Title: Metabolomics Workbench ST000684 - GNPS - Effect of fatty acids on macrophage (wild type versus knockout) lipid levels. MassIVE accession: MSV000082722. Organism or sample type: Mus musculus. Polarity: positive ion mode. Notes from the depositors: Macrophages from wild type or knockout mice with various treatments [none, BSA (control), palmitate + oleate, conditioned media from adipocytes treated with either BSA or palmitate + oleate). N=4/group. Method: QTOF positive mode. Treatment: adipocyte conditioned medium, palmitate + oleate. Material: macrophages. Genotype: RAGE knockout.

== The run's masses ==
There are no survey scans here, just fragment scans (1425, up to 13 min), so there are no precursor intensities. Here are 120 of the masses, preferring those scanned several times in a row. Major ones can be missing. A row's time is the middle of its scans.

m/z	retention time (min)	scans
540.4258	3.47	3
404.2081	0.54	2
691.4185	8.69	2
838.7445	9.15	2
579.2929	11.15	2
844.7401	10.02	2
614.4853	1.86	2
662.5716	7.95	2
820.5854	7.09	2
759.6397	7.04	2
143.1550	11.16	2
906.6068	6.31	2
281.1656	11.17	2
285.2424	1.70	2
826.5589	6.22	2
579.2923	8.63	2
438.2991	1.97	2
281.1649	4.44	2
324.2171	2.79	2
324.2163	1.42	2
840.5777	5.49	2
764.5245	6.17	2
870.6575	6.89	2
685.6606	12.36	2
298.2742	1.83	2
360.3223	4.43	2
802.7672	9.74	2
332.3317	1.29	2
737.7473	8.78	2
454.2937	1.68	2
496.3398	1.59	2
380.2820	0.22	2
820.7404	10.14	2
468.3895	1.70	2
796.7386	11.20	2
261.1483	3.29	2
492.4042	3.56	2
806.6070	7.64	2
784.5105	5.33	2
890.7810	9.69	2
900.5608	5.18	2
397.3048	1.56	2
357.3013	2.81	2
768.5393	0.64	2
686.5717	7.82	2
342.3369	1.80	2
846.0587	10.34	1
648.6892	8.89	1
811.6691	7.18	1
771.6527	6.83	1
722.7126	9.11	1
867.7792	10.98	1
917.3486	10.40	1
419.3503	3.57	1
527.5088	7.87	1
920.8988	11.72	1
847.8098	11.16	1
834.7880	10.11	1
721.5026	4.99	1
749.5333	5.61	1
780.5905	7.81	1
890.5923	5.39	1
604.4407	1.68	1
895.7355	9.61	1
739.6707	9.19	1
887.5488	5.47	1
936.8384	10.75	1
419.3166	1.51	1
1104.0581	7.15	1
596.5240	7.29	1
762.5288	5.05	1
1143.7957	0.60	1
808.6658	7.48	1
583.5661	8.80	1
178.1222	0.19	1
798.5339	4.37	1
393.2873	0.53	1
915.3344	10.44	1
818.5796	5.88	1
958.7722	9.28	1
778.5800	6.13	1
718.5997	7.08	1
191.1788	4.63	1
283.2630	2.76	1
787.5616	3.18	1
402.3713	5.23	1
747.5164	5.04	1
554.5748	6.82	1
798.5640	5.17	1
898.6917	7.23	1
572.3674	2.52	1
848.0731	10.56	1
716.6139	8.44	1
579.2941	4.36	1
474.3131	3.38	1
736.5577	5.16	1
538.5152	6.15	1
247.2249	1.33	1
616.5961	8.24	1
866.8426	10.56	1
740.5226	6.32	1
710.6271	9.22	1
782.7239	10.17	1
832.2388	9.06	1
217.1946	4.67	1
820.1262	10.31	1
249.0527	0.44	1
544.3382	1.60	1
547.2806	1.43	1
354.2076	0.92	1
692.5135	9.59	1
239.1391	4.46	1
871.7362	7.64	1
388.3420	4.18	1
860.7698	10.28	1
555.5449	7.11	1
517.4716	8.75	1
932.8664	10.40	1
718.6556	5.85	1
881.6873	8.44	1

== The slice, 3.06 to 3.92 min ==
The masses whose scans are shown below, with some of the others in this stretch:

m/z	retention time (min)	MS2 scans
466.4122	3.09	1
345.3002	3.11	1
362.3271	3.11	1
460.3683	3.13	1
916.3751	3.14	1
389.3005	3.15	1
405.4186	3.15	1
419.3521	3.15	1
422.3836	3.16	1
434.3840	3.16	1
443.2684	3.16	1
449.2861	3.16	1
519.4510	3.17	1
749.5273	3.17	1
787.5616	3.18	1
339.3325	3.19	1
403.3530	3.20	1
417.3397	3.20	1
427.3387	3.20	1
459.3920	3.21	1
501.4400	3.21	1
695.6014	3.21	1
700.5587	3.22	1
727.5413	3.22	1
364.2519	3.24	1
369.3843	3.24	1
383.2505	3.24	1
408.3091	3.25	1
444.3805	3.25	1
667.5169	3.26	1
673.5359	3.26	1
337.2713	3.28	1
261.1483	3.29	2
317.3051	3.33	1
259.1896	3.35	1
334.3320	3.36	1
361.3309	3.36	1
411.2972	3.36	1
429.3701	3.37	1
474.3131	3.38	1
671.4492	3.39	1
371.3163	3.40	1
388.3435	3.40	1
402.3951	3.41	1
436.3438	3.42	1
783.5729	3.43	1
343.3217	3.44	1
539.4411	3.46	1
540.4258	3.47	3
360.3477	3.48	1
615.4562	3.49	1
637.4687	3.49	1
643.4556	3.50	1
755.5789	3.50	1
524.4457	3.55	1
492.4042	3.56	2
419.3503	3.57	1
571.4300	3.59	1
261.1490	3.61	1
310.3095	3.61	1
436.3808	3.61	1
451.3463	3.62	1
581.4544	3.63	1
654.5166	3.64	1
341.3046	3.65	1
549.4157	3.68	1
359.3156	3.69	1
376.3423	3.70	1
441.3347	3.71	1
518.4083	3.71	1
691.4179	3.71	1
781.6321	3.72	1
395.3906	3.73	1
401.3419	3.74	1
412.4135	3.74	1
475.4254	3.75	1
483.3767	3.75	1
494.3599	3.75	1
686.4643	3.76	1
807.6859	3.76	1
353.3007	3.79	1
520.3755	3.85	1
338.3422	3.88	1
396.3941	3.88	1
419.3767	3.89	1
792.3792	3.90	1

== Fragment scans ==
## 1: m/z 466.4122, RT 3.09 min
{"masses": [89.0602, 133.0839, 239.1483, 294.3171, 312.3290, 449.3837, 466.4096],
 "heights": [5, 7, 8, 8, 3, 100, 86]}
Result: Tentatively CCCCCCCCCCCCCCCOCCOCCOCCOCCOCCO or a related isomer (C25H52O6, [M+NH4]+).
Fragment ions: 466.4096 C25H56NO6+ (precursor) | 449.3837 C25H53O6+ | 239.1483 C10H23O6+

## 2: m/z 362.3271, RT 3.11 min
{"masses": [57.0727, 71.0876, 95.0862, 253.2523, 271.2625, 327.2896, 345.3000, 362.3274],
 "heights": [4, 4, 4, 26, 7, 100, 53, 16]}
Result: Probably MG 17:0, C20H40O4, as [M+NH4]+.
Fragment ions: 362.3274 C20H44NO4+ (precursor) | 345.3000 C20H41O4+ | 327.2896 C20H39O3+ | 271.2625 C17H35O2+ | 253.2523 C17H33O+ | 95.0862 C7H11+

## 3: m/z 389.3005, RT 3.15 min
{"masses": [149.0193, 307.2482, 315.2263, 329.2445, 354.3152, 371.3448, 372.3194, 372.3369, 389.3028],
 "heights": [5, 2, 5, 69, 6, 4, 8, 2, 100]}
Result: Ranked ion formulas (unconfirmed): C20H41N2O5+ 0.25.

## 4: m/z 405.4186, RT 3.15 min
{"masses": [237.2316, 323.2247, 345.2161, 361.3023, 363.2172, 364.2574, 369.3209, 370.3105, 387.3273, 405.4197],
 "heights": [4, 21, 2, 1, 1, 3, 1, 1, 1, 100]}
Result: Tentative composition C27H53N2+.

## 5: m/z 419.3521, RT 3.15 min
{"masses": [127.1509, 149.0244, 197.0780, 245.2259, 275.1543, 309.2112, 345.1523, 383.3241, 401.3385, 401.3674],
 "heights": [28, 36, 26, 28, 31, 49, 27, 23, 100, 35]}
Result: Tentative composition C27H47O3+.

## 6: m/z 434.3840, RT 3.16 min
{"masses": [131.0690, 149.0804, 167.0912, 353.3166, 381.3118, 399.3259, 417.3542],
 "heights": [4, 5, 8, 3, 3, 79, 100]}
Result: Tentative composition C24H52NO5+. This ion alone may not settle the call.

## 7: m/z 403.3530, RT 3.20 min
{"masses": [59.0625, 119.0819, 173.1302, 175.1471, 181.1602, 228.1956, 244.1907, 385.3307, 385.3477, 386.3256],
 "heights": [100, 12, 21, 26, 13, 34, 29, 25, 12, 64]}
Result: The ion is C22H47N2O4+. This ion alone may not settle the call.

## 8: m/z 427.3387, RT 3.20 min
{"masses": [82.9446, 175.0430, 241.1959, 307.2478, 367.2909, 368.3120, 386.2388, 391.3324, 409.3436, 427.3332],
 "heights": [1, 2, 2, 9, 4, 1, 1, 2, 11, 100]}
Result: Unassigned.

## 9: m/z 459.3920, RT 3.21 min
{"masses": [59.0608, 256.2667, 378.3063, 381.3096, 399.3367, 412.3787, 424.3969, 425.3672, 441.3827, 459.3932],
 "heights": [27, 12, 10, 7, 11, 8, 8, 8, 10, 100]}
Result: Mass differences fit H2O to 441.3827. Small ions: 59.0608 C2H7N2+.

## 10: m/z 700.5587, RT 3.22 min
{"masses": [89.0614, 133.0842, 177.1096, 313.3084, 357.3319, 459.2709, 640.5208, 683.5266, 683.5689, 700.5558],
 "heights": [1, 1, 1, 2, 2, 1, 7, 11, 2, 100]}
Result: Tentative composition C36H78NO11+. A better scan would help confirm this.

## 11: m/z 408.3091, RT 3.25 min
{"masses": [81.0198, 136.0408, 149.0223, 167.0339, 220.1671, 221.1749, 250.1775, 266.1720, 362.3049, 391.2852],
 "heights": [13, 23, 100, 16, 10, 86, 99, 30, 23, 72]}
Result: Mass differences fit CH2O2 to 362.3049.

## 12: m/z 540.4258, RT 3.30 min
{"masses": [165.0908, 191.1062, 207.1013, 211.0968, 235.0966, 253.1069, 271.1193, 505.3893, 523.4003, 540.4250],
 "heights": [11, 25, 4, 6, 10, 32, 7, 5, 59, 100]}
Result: Tentative composition C31H58NO6+.
Fragment ions: 540.4250 C31H58NO6+ (precursor) | 523.4003 C31H55O6+ | 505.3893 C31H53O5+ | 253.1069 C13H17O5+ | 235.0966 C13H15O4+ | 211.0968 C11H15O4+ | 207.1013 C12H15O3+ | 191.1062 C12H15O2+ | 165.0908 C10H13O2+

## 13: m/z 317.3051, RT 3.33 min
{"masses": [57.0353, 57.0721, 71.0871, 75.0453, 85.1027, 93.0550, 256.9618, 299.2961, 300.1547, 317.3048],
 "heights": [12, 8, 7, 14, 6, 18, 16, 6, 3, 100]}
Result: Probably MG O-16:0, C19H40O3, as [M+H]+.

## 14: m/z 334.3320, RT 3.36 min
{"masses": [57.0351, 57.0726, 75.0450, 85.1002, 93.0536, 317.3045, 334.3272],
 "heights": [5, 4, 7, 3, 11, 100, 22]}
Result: Appears at about the same time as scan 13, and the two masses fit one molecule, C19H40O3, as [M+H]+ there and [M+NH4]+ here. That would make the ion C19H44NO3+.
Fragment ions: 317.3045 C19H41O3+ | 93.0536 C3H9O3+ | 75.0450 C3H7O2+

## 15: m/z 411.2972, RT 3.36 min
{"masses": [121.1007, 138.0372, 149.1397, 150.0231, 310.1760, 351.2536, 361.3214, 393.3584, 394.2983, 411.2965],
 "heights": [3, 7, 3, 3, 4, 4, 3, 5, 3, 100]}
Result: Small ions: 149.1397 C5H17N4O+, 121.1007 C9H13+.

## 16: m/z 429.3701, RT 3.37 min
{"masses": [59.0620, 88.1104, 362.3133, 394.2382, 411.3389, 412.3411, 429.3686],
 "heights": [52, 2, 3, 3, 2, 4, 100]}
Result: Tentative composition C24H49N2O4+. This ion alone may not settle the call.

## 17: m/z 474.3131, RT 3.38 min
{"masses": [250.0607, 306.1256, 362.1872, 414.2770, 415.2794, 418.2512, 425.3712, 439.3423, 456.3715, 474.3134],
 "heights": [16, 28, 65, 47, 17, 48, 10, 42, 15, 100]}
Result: Mass differences fit C4H8 to 418.2512.

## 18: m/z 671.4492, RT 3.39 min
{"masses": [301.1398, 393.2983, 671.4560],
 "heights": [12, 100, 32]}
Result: Tentative composition C38H64NaO8+. A better scan would help confirm this.
Fragment ions: 671.4560 C38H64NaO8+ (precursor) | 301.1398 C16H22NaO4+

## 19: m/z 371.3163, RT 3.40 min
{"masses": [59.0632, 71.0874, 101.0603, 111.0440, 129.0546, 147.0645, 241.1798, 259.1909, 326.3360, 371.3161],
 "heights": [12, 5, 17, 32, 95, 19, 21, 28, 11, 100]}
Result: The ion is C22H43O4+.
Fragment ions: 371.3161 C22H43O4+ (precursor) | 259.1909 C14H27O4+ | 241.1798 C14H25O3+ | 147.0645 C6H11O4+ | 129.0546 C6H9O3+ | 111.0440 C6H7O2+ | 101.0603 C5H9O2+

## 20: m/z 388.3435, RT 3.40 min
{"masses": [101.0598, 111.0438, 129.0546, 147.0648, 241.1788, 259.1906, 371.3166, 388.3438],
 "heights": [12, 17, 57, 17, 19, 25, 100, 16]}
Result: Likely Di(2-ethylhexyl) adipate, CCCCC(CC)COC(=O)CCCCC(=O)OCC(CC)CCCC (C22H42O4, [M+NH4]+).
Fragment ions: 388.3438 C22H46NO4+ (precursor) | 371.3166 C22H43O4+ | 259.1906 C14H27O4+ from *OC(=O)CCCCC(=O)OCC(CC)CCCC | 147.0648 C6H11O4+ | 129.0546 C6H9O3+ | 111.0438 C6H7O2+ | 101.0598 C5H9O2+
Chance of each structure for C22H42O4 [M+NH4]+: Di(2-ethylhexyl) adipate, CCCCC(CC)COC(=O)CCCCC(=O)OCC(CC)CCCC, p=85% | Dioctyl adipate, CCCCCCCCOC(=O)CCCCC(=O)OCCCCCCCC, p=7% | not listed, p=8%

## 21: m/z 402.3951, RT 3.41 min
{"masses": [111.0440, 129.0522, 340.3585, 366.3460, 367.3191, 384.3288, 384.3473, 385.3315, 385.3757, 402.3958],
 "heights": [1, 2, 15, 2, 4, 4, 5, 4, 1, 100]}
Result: The ion is C24H52NO3+. A better scan would help confirm this.

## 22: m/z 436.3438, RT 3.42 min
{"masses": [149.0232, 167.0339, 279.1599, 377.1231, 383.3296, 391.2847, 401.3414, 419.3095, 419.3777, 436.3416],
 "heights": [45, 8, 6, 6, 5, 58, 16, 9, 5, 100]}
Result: Ion C26H46NO4+, likely [M+NH4]+ of C26H42O4; structure open. A better scan would help confirm this.
Fragment ions: 436.3416 C26H46NO4+ (precursor) | 391.2847 C24H39O4+ | 279.1599 C16H23O4+ | 167.0339 C8H7O4+ | 149.0232 C8H5O3+

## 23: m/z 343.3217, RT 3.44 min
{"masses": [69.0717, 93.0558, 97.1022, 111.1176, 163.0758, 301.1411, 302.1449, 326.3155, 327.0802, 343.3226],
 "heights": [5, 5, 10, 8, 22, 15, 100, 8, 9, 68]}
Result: The ion is C21H43O3+. A better scan would help confirm this.

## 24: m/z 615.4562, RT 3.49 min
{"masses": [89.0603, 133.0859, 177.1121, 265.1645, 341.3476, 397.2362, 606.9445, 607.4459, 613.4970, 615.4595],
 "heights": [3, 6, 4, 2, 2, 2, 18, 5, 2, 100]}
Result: Small ions: 133.0859 C6H13O3+, 89.0603 C4H9O2+. Often a marker: 133.0859 (polyethylene glycol unit), 89.0603 (polyethylene glycol unit); isomers are possible.

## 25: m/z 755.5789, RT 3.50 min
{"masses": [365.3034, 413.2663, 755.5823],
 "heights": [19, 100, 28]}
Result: Ranked ion formulas (unconfirmed): C42H79N2O9+ 0.40.

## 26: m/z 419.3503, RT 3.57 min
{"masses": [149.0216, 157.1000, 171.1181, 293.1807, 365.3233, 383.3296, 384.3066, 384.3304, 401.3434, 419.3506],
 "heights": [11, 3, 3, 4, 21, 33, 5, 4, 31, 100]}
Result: Tentative composition C27H47O3+. A better scan would help confirm this.
Fragment ions: 419.3506 C27H47O3+ (precursor) | 401.3434 C27H45O2+ | 383.3296 C27H43O+
Chance of each structure for C27H46O3 [M+H]+: Secosterol-B, CC(C)CCCC(C)C1CCC2C3C(CCC12C)C1(C)CCC(O)CC1(O)C3C=O, p=12% | cholestan-6-oxo-3,5-diol (LMST01010126), CC(C)CCCC(C)C1CCC2C3CC(=O)C4(O)CC(O)CCC4(C)C3CCC12C, p=9% | CC(C)CCCC(C)C1CCC2C3=CC(O)C4(O)CC(O)CCC4(C)C3CCC21C, p=3% | not listed, p=76%

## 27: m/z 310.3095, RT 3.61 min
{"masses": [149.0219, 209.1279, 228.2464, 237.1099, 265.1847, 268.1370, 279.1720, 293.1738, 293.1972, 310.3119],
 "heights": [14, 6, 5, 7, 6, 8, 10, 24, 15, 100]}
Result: Tentative composition C20H40NO+. A better scan would help confirm this.

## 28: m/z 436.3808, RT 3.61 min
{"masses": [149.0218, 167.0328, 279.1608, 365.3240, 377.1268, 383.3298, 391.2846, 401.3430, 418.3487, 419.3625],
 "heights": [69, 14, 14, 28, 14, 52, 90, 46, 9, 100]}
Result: Ion C27H50NO3+, likely [M+NH4]+ of C27H46O3; structure open.

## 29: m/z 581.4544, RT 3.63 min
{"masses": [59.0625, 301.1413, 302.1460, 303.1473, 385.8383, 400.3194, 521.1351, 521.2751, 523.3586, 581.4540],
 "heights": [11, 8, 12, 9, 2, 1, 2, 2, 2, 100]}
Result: Tentative composition C36H62NaO4+. This ion alone may not settle the call.

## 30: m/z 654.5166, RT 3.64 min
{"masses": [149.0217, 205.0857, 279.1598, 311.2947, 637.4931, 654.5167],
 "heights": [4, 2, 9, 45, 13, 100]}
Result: Tentatively CCCCCCCCCCCCCCCCCC(=O)OCCOCCOCCOCCOCCOCCOCCOCCO or a related isomer (C34H68O10, [M+NH4]+). A better scan would help confirm this.
Fragment ions: 654.5167 C34H72NO10+ (precursor) | 311.2947 C20H39O2+ | 279.1598 C16H23O4+ | 205.0857 C12H13O3+

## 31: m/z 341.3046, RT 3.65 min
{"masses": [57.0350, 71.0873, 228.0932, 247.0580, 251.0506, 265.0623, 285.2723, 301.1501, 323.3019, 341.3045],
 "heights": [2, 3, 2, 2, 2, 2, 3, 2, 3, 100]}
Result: The ion is C21H41O3+.

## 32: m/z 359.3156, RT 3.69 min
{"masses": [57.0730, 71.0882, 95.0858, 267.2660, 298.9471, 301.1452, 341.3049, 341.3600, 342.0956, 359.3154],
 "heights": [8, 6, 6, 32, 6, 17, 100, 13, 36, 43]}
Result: Probably MG 18:0, C21H42O4, as [M+H]+. A better scan would help confirm this.
Fragment ions: 359.3154 C21H43O4+ (precursor) | 341.3049 C21H41O3+ | 95.0858 C7H11+

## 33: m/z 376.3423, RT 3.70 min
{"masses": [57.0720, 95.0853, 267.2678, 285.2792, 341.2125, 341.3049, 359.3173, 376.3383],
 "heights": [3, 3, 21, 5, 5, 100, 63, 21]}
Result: Comes out with scan 32, and together they fit one molecule, C21H42O4, as [M+H]+ there and [M+NH4]+ here. That would make the ion C21H46NO4+.
Fragment ions: 376.3383 C21H46NO4+ (precursor) | 359.3173 C21H43O4+ | 341.3049 C21H41O3+ | 285.2792 C18H37O2+ | 267.2678 C18H35O+

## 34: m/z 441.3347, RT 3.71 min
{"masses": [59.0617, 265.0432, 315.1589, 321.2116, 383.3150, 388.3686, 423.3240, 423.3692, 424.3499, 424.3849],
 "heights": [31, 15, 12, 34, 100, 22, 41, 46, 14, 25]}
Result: Tentative composition C27H46NaO3+. This ion alone may not settle the call.

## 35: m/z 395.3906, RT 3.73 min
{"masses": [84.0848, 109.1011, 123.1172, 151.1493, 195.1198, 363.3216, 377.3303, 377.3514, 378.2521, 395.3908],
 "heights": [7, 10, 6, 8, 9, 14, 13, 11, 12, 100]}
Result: Small ions: 123.1172 C9H15+, 109.1011 C8H13+.

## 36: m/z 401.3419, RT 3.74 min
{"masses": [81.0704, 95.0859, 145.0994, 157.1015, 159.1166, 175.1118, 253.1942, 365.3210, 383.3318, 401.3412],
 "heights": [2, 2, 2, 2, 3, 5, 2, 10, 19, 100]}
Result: Ion C27H45O2+, likely [M+H]+ of C27H44O2; structure open. Likely class: Steroids and steroid derivatives.
Fragment ions: 401.3412 C27H45O2+ (precursor) | 383.3318 C27H43O+ | 365.3210 C27H41+ | 175.1118 C12H15O+ | 159.1166 C12H15+ | 157.1015 C12H13+ | 95.0859 C7H11+ | 81.0704 C6H9+
Chance of each structure for C27H44O2 [M+H]+: 7-Oxocholesterol, CC(C)CCCC(C)C1CCC2C3C(=O)C=C4CC(O)CCC4(C)C3CCC12C, p=24% | CC1=C(C=CC2=CCCC3(C)C2CCC3C(C)CCCC(C)C)CC(O)CC1O, p=13% | 7-Dehydrocholesterol 5,6-oxide, CC(C)CCCC(C)C1CCC2C3=CC4OC45CC(O)CCC5(C)C3CCC21C, p=13% | CC(C)CCCC(C)C1CCC2C3C(=O)C4OC45CCCCC5(C)C3CCC12C, p=9% | not listed, p=41%

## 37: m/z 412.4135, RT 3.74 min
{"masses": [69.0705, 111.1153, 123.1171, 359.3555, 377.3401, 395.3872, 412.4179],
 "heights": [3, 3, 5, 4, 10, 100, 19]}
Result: Mass differences fit NH3 to 395.3872. Ranked ion formulas (unconfirmed): C26H54NO2+ 0.77. Top candidate: [M+H]+ of C26H53NO2. If C26H54NO2+: fragments: 395.3872 C26H51O2+, 123.1171 C9H15+.

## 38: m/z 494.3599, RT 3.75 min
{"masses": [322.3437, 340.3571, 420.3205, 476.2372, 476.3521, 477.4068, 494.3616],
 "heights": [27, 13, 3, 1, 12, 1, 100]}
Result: The ion is C25H53NO6P+. A better scan would help confirm this.

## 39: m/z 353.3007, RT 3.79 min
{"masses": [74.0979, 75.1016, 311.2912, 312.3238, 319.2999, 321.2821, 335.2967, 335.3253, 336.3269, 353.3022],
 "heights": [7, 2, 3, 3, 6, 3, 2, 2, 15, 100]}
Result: Mass differences fit C2H2O to 311.2912.

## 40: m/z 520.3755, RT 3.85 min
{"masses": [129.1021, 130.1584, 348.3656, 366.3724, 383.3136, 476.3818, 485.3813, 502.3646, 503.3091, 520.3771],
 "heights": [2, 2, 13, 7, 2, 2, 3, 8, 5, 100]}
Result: Tentative composition C27H55NO6P+.

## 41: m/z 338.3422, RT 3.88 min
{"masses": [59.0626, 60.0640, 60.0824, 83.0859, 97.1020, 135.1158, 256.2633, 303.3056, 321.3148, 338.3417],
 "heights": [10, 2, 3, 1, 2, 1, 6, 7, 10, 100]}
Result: The ion is C22H44NO+.
Fragment ions: 338.3417 C22H44NO+ (precursor) | 321.3148 C22H41O+ | 303.3056 C22H39+ | 256.2633 C16H34NO+ | 97.1020 C7H13+ | 83.0859 C6H11+

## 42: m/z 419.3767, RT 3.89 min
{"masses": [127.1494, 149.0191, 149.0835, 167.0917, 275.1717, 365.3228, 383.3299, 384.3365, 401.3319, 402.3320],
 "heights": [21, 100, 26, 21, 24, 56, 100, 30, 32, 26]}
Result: No annotation.

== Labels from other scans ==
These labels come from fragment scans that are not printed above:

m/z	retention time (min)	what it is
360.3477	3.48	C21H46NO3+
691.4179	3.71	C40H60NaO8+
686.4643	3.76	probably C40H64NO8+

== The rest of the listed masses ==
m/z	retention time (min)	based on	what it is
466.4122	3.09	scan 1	tentatively CCCCCCCCCCCCCCCOCCOCCOCCOCCOCCO or an isomer, C25H52O6 [M+NH4]+, usually a lab contaminant
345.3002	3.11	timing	probably [M+H]+ of the molecule that gives 362.3271 (likely MG 17:0)
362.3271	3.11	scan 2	likely MG 17:0, C20H40O4 [M+NH4]+
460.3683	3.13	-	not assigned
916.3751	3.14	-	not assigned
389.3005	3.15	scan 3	not assigned
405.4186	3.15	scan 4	tentatively C27H53N2+
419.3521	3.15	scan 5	tentatively C27H47O3+
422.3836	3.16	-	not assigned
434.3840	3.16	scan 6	tentatively C24H52NO5+
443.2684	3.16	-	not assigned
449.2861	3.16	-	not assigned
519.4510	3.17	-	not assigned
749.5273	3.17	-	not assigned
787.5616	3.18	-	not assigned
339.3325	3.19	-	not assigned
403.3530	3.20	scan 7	probably C22H47N2O4+
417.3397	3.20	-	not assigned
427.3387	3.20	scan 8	not assigned
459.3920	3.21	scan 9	not assigned
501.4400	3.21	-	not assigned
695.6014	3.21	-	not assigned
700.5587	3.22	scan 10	tentatively C36H78NO11+
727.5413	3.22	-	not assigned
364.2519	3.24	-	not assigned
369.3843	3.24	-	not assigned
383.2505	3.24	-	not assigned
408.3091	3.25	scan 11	not assigned
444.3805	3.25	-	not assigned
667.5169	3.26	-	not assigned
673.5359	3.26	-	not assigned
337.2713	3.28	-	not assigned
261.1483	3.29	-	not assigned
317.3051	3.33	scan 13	likely MG O-16:0, C19H40O3 [M+H]+
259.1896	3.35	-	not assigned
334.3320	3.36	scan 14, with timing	probably [M+NH4]+ of the molecule that gives 317.3051 (likely MG O-16:0)
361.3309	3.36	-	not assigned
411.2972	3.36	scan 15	not assigned
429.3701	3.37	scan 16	tentatively C24H49N2O4+
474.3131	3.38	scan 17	not assigned
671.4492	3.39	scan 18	tentatively C38H64NaO8+
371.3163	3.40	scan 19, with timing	probably [M+H]+ of the molecule that gives 388.3435 (likely Di(2-ethylhexyl) adipate), usually a lab contaminant
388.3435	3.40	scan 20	likely Di(2-ethylhexyl) adipate, C22H42O4 [M+NH4]+, usually a lab contaminant
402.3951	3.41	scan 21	probably C24H52NO3+
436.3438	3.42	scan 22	probably C26H42O4 [M+NH4]+
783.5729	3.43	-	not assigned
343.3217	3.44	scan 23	probably C21H43O3+
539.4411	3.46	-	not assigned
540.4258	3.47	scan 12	tentatively C31H58NO6+
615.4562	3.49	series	probably an ethoxylated polymer, one of a series with steps of C2H4O
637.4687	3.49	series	probably an ethoxylated polymer, one of a series with steps of C2H4O
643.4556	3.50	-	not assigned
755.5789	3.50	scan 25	not assigned
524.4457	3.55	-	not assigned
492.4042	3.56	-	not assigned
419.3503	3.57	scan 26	tentatively C27H47O3+
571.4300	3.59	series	probably an ethoxylated polymer, one of a series with steps of C2H4O
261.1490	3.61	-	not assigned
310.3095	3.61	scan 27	tentatively C20H40NO+
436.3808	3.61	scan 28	probably C27H46O3 [M+NH4]+
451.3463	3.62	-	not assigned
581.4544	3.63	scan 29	tentatively C36H62NaO4+
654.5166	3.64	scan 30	tentatively CCCCCCCCCCCCCCCCCC(=O)OCCOCCOCCOCCOCCOCCOCCOCCO or an isomer, C34H68O10 [M+NH4]+, usually a lab contaminant
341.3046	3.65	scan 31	probably C21H41O3+
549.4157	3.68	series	probably an ethoxylated polymer, one of a series with steps of C2H4O
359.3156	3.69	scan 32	likely MG 18:0, C21H42O4 [M+H]+
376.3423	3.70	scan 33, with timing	probably [M+NH4]+ of the molecule that gives 359.3156 (likely MG 18:0)
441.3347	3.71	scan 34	tentatively C27H46NaO3+
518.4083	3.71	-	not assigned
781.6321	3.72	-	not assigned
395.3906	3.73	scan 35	not assigned
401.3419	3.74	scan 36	probably C27H44O2 [M+H]+
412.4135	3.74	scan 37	not assigned
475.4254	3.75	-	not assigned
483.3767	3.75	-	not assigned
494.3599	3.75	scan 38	probably C25H53NO6P+
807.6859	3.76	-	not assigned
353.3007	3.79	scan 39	not assigned
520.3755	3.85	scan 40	tentatively C27H55NO6P+
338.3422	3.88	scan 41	C22H44NO+
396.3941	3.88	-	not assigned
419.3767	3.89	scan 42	not assigned
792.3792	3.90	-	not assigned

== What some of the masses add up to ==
- At 3.11 min, 2 masses probably come from one molecule, likely MG 17:0 (C20H40O4): 362.3271 [M+NH4]+ and 345.3002 [M+H]+.
- At 3.33 min, 2 masses probably come from one molecule, likely MG O-16:0 (C19H40O3): 317.3051 [M+H]+ and 334.3320 [M+NH4]+.
- At 3.40 min, 2 masses probably come from one molecule, likely Di(2-ethylhexyl) adipate (C22H42O4), usually a lab contaminant: 388.3435 [M+NH4]+ and 371.3163 [M+H]+.
- At 3.69 min, 2 masses probably come from one molecule, likely MG 18:0 (C21H42O4): 359.3156 [M+H]+ and 376.3423 [M+NH4]+.